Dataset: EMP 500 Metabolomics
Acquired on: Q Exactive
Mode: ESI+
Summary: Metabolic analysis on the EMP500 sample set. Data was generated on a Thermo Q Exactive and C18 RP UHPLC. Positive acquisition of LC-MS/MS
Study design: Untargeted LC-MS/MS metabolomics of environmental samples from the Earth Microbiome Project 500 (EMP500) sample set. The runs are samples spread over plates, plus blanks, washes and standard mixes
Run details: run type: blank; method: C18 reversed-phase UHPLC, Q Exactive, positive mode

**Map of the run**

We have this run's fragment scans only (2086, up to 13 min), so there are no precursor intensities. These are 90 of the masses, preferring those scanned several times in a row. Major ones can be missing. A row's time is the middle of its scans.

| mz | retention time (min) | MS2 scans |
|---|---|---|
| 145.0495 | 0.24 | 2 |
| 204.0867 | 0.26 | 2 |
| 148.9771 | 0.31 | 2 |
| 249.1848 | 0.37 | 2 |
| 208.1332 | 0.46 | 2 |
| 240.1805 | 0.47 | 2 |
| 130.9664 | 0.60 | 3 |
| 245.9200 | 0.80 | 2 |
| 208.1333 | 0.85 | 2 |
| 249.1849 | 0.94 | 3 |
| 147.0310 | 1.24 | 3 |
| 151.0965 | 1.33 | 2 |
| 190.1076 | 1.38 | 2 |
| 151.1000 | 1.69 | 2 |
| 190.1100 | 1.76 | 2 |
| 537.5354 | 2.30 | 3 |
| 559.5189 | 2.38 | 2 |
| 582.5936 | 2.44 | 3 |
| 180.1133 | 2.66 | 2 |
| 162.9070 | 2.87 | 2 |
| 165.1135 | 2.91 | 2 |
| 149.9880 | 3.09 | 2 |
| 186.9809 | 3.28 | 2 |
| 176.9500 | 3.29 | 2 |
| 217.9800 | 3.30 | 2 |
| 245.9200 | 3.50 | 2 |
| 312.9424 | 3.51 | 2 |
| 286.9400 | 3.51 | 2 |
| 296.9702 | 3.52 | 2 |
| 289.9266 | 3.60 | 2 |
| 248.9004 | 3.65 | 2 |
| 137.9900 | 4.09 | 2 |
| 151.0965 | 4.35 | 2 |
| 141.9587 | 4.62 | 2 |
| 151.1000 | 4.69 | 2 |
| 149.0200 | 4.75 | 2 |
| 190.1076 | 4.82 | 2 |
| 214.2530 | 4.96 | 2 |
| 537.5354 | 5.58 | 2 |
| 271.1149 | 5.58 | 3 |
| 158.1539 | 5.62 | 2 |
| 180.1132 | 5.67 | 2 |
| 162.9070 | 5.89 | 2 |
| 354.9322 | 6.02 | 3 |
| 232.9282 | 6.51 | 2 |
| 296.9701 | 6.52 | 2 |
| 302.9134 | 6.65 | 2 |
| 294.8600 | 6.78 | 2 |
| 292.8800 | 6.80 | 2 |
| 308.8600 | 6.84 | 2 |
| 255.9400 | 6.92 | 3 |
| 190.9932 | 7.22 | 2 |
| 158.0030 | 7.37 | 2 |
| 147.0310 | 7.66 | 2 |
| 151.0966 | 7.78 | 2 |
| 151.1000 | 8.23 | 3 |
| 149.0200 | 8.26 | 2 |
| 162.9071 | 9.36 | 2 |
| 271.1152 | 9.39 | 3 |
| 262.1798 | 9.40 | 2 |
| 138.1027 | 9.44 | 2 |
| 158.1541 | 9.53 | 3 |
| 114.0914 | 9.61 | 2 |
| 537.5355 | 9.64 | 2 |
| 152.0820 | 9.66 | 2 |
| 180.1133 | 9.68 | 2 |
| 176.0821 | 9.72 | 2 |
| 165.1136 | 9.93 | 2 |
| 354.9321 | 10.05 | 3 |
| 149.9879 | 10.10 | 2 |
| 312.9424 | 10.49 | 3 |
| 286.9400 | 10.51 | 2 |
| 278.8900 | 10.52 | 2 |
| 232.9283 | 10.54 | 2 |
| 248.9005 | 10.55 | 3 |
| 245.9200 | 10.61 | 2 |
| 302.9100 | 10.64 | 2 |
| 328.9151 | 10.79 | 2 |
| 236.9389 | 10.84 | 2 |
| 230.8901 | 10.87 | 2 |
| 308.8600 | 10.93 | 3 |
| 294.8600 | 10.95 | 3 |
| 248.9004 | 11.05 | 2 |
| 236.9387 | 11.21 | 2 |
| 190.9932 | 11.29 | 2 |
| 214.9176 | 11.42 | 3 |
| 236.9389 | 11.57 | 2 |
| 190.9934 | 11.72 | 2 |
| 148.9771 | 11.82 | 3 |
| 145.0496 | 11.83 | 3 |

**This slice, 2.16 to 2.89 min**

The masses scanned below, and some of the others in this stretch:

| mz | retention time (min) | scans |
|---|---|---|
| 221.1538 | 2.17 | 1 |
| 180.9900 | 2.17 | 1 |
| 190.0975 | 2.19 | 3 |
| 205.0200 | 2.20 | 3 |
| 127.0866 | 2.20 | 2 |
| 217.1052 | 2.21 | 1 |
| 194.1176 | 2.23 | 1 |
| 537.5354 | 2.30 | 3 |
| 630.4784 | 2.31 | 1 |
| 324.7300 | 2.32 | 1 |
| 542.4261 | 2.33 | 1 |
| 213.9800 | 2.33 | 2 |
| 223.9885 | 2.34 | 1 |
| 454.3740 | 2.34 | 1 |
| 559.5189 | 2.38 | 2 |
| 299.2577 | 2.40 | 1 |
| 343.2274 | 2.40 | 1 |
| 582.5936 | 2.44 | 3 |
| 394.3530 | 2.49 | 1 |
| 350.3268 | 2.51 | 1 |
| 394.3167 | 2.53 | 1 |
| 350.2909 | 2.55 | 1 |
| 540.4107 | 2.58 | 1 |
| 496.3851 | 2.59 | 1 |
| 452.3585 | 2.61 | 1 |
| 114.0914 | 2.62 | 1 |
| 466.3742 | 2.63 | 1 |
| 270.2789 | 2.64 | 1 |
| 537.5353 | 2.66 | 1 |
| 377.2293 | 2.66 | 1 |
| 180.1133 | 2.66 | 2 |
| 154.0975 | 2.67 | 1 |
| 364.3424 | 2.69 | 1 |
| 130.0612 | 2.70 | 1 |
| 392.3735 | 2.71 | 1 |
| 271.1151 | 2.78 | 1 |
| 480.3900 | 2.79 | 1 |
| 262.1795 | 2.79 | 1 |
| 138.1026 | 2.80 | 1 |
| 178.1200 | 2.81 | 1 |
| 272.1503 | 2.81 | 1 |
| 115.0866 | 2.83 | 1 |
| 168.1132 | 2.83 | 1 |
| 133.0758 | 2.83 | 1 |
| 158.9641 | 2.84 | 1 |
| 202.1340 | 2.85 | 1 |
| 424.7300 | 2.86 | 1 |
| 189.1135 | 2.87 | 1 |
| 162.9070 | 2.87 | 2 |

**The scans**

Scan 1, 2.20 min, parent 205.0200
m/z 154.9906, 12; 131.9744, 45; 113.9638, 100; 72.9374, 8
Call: Reads as inorganic or metal-containing ion.

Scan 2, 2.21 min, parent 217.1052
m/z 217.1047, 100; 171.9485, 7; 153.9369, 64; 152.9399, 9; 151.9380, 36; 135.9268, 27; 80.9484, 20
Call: Reads as inorganic or metal-containing ion.

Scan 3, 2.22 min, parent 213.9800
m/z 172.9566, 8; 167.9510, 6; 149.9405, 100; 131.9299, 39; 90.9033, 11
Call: Reads as inorganic or metal-containing ion.

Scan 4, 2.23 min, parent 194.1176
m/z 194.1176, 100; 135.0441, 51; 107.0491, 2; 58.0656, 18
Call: Tentatively (4-carboxyphenyl)methyl-trimethylazanium, C[N+](C)(C)Cc1ccc(C(=O)O)cc1 (C11H16NO2, [M]+).
Candidates for C11H16NO2 [M]+, with the chance of each: (4-carboxyphenyl)methyl-trimethylazanium, C[N+](C)(C)Cc1ccc(C(=O)O)cc1, p=0.58; (3-carboxyphenyl)methyl-trimethylazanium, C[N+](C)(C)Cc1cccc(C(=O)O)c1, p=0.06; other, p=0.36
Annotated peaks: m/z 194.1176 precursor; m/z 135.0441 C8H7O2+ loss of C3H9N; m/z 107.0491 C7H7O+ loss of C4H9NO; m/z 58.0656 C3H8N+ loss of C8H8O2

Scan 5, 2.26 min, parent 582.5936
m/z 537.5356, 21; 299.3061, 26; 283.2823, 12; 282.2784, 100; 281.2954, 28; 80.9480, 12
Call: [M+NH4]+ of C36H72N2O2; a weak lead is N-[2-(hexadecanoylamino)ethyl]octadecanamide, CCCCCCCCCCCCCCCCCC(=O)NCCNC(=O)CCCCCCCCCCCCCCC or something close to it.
Annotated peaks: m/z 537.5356 C34H69N2O2+ loss of C2H7N; m/z 299.3061 C18H39N2O+; m/z 282.2784 C18H36NO+; m/z 281.2954 C18H37N2+

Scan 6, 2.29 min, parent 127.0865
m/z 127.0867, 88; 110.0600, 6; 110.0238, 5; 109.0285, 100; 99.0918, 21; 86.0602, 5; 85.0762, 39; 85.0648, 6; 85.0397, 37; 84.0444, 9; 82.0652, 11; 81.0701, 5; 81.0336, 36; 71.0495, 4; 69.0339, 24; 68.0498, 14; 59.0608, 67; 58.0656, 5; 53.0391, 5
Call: Ion C6H11N2O+, likely [M+H]+ of C6H10N2O; structure open.
Candidates for C6H10N2O [M+H]+, with the chance of each: 2,4-dimethyl-4,5-dihydro-1H-pyrimidin-6-one, CC1=NC(C)CC(=O)N1, p=0.32; 2,5-dimethyl-4,5-dihydro-1H-pyrimidin-6-one, CC1=NCC(C)C(=O)N1, p=0.12; 2-methyl-1,4,5,6-tetrahydro-1,3-diazepin-7-one, CC1=NCCCC(=O)N1, p=0.05; other, p=0.51
Annotated peaks: m/z 127.0867 precursor; m/z 110.0600 C6H8NO+ loss of NH3; m/z 99.0918 C5H11N2+ loss of CO; m/z 86.0602 C4H8NO+ loss of C2H3N; m/z 85.0762 C4H9N2+ loss of C2H2O; m/z 85.0648 C5H9O+ loss of CH2N2; m/z 85.0397 C3H5N2O+ loss of C3H6; m/z 84.0444 C4H6NO+ loss of C2H5N; m/z 82.0652 C5H8N+ loss of CH3NO; m/z 81.0336 C5H5O+ loss of CH6N2; m/z 71.0495 C4H7O+ loss of C2H4N2; m/z 69.0339 C4H5O+ loss of C2H6N2; m/z 68.0498 C4H6N+ loss of C2H5NO; m/z 59.0608 C2H7N2+ loss of C4H4O; m/z 58.0656 C3H8N+ loss of C3H3NO; m/z 53.0391 C4H5+ loss of C2H6N2O

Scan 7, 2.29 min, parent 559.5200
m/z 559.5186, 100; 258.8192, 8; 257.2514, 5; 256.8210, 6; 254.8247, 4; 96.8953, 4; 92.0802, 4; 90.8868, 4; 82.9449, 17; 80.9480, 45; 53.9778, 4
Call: Reads as inorganic or metal-containing ion. This scan alone may not settle the call.

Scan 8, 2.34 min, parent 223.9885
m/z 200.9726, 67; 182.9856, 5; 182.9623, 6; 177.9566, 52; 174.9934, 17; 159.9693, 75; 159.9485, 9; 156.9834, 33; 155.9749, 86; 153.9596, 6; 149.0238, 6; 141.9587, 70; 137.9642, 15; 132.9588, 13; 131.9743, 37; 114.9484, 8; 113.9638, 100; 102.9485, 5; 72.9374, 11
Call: Reads as inorganic or metal-containing ion.

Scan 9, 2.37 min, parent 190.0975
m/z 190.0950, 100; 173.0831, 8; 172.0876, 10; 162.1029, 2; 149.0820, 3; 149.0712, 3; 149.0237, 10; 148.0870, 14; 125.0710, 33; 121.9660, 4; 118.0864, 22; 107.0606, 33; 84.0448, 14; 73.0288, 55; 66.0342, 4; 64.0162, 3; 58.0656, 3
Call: Losses from the precursor: H2O to 172.0876, C2H2O to 148.0870. No confident formula. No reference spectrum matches.

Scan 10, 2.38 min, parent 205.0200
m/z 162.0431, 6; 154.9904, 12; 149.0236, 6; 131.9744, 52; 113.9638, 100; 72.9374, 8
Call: Reads as inorganic or metal-containing ion.

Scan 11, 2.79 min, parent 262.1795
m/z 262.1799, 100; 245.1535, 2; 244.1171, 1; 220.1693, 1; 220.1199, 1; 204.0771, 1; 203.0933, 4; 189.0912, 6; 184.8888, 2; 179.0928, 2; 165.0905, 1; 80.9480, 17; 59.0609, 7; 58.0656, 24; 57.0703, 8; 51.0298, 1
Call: The ion is C16H24NO2+. This scan alone may not settle the call.
Annotated peaks: m/z 262.1799 precursor; m/z 245.1535 C16H21O2+ loss of NH3; m/z 220.1693 C14H22NO+ loss of C2H2O; m/z 189.0912 C12H13O2+ loss of C4H11N; m/z 165.0905 C10H13O2+ loss of C6H11N; m/z 58.0656 C3H8N+; m/z 57.0703 C4H9+

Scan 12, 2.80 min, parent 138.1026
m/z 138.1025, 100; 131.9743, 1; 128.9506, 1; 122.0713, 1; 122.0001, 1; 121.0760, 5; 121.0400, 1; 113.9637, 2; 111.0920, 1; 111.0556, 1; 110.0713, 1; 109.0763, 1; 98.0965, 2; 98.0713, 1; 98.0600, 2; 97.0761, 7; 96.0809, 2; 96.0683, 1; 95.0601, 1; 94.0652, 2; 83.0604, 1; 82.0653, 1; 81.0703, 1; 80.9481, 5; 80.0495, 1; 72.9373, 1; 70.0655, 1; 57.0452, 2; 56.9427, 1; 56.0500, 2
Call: Tentative composition C7H12N3+.
Annotated peaks: m/z 138.1025 precursor; m/z 122.0713 C6H8N3+ loss of CH4; m/z 121.0760 C7H9N2+ loss of NH3; m/z 111.0920 C6H11N2+ loss of HCN; m/z 110.0713 C5H8N3+ loss of C2H4; m/z 109.0763 C6H9N2+ loss of CH3N; m/z 98.0965 C6H12N+ loss of CN2; m/z 98.0713 C4H8N3+ loss of C3H4; m/z 97.0761 C5H9N2+ loss of C2H3N; m/z 96.0809 C6H10N+ loss of CH2N2; m/z 95.0601 C5H7N2+ loss of C2H5N; m/z 94.0652 C6H8N+ loss of CH4N2; m/z 83.0604 C4H7N2+ loss of C3H5N; m/z 82.0653 C5H8N+ loss of C2H4N2; m/z 81.0703 C6H9+ loss of CH3N3; m/z 80.0495 C5H6N+ loss of C2H6N2; m/z 70.0655 C4H8N+ loss of C3H4N2; m/z 57.0452 C2H5N2+ loss of C5H7N; m/z 56.0500 C3H6N+ loss of C4H6N2

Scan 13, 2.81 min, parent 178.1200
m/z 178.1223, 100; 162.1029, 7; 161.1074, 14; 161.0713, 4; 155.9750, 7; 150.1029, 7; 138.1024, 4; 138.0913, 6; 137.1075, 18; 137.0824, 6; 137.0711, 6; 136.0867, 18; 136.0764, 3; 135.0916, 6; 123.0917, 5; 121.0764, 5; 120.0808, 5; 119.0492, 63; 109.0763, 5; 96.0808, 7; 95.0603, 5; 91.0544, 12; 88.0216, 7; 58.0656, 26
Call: Ion C11H16NO+, likely [M+H]+ of C11H15NO; structure open.
Annotated peaks: m/z 178.1223 precursor; m/z 138.0913 C8H12NO+ loss of C3H4; m/z 136.0764 C8H10NO+ loss of C3H6; m/z 120.0808 C8H10N+ loss of C3H6O; m/z 119.0492 C8H7O+ loss of C3H9N; m/z 96.0808 C6H10N+ loss of C5H6O; m/z 91.0544 C7H7+ loss of C4H9NO; m/z 58.0656 C3H8N+ loss of C8H8O

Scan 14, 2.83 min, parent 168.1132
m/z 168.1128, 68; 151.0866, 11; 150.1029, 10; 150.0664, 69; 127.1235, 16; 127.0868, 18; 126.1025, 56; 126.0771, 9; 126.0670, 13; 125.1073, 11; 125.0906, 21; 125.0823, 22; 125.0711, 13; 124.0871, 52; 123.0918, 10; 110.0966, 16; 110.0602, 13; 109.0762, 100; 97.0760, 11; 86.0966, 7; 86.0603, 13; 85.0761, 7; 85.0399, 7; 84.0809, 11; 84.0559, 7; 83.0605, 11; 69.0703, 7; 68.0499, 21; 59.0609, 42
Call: Ion C8H14N3O+, likely [M+H]+ of C8H13N3O; structure open.
Annotated peaks: m/z 168.1128 precursor; m/z 151.0866 C8H11N2O+ loss of NH3; m/z 150.1029 C8H12N3+ loss of H2O; m/z 127.0868 C6H11N2O+ loss of C2H3N; m/z 126.1025 C6H12N3+ loss of C2H2O; m/z 126.0670 C5H8N3O+ loss of C3H6; m/z 125.1073 C7H13N2+ loss of HNCO; m/z 125.0711 C6H9N2O+ loss of C2H5N; m/z 124.0871 C6H10N3+ loss of C2H4O; m/z 123.0918 C7H11N2+ loss of CH3NO; m/z 110.0966 C7H12N+ loss of CH2N2O; m/z 110.0602 C6H8NO+ loss of C2H6N2; m/z 109.0762 C6H9N2+ loss of C2H5NO; m/z 97.0760 C5H9N2+ loss of C3H5NO; m/z 86.0966 C5H12N+ loss of C3H2N2O; m/z 86.0603 C4H8NO+ loss of C4H6N2; m/z 85.0761 C4H9N2+ loss of C4H5NO; m/z 85.0399 C3H5N2O+ loss of C5H9N; m/z 84.0809 C5H10N+ loss of C3H4N2O; m/z 84.0559 C3H6N3+ loss of C5H8O; m/z 83.0605 C4H7N2+ loss of C4H7NO; m/z 69.0703 C5H9+ loss of C3H5N3O; m/z 68.0499 C4H6N+ loss of C4H8N2O; m/z 59.0609 C2H7N2+ loss of C6H7NO

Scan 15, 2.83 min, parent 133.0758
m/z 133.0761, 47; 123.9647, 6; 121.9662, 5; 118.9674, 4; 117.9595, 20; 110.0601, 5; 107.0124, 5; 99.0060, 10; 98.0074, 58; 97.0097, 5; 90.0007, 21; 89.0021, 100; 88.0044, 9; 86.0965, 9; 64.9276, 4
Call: The ion is C8H9N2+. This ion alone may not settle the call. Much of the strong signal is not assigned to this ion.

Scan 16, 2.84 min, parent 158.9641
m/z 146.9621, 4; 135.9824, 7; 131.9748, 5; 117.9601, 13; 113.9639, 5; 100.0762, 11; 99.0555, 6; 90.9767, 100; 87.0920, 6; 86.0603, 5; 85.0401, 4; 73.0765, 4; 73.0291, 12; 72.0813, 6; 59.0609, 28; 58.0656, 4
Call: Reads as salt cluster ion. This scan alone may not settle the call.

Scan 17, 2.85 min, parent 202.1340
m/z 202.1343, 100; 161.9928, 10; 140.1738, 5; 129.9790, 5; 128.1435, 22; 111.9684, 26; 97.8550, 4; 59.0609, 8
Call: No confident formula. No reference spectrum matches.

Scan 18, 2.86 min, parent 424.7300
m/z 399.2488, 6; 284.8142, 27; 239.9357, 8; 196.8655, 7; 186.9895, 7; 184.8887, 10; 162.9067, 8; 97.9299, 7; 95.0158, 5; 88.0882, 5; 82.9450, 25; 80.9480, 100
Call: Reads as inorganic or metal-containing ion.

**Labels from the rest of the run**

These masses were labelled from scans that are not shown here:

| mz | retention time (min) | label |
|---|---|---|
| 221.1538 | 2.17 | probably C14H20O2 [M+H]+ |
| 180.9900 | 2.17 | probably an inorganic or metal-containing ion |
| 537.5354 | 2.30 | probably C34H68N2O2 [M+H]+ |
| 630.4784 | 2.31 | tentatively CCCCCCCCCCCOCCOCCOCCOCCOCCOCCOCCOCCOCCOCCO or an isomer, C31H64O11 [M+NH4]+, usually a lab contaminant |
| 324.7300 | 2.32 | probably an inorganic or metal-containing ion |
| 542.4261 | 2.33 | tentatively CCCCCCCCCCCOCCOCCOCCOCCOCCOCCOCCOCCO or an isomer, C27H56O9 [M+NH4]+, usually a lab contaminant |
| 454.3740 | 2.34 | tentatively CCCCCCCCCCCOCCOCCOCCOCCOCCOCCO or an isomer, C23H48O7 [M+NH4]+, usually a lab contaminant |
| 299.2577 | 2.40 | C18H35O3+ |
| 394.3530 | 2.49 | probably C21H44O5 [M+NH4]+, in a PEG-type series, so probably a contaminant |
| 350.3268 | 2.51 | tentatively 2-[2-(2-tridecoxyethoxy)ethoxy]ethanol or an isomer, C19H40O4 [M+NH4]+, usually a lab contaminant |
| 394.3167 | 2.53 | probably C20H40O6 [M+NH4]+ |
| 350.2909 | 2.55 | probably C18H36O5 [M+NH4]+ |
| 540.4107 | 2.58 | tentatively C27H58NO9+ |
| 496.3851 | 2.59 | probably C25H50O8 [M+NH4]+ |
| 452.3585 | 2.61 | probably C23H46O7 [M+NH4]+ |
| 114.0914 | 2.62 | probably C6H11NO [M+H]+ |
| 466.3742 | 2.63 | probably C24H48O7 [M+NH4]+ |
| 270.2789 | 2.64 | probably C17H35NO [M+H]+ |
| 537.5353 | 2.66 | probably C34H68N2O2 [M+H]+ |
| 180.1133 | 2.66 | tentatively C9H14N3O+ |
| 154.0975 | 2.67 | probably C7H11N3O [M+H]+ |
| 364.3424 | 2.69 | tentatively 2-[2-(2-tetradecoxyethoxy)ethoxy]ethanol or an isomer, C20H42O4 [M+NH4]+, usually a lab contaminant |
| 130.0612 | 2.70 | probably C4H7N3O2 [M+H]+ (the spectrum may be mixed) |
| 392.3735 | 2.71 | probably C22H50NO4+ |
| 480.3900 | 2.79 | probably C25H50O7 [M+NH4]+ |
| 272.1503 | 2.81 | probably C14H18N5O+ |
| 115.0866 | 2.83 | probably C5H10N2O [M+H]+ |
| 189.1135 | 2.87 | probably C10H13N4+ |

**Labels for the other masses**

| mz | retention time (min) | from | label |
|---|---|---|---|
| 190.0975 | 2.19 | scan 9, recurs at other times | unknown (perhaps background, or a peak's tail) |
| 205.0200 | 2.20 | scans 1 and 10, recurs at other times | probably an inorganic or metal-containing ion (perhaps background, or a peak's tail) |
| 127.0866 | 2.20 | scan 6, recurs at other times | probably C6H10N2O [M+H]+ (perhaps background, or a peak's tail) |
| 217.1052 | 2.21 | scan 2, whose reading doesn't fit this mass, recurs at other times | unknown (perhaps background, or a peak's tail) |
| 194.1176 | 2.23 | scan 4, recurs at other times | tentatively (4-carboxyphenyl)methyl-trimethylazanium, C11H16NO2 [M]+, usually a lab contaminant (perhaps background, or a peak's tail) |
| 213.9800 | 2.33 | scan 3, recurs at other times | probably an inorganic or metal-containing ion (perhaps background, or a peak's tail) |
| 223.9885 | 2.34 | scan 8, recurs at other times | probably an inorganic or metal-containing ion (perhaps background, or a peak's tail) |
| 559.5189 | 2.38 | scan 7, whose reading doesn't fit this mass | unknown |
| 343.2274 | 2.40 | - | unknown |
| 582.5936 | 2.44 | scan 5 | tentatively N-[2-(hexadecanoylamino)ethyl]octadecanamide or an isomer, C36H72N2O2 [M+NH4]+, usually a lab contaminant |
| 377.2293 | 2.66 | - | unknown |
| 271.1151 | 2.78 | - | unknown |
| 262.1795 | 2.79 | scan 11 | probably C16H24NO2+ |
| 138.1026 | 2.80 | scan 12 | tentatively C7H12N3+ |
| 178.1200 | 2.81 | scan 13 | probably C11H15NO [M+H]+ |
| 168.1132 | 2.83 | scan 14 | probably C8H13N3O [M+H]+ |
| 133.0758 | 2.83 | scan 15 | probably C8H9N2+ (the spectrum may be mixed) |
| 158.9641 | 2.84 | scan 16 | probably a salt cluster ion |
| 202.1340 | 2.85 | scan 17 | unknown |
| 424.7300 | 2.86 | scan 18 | probably an inorganic or metal-containing ion |
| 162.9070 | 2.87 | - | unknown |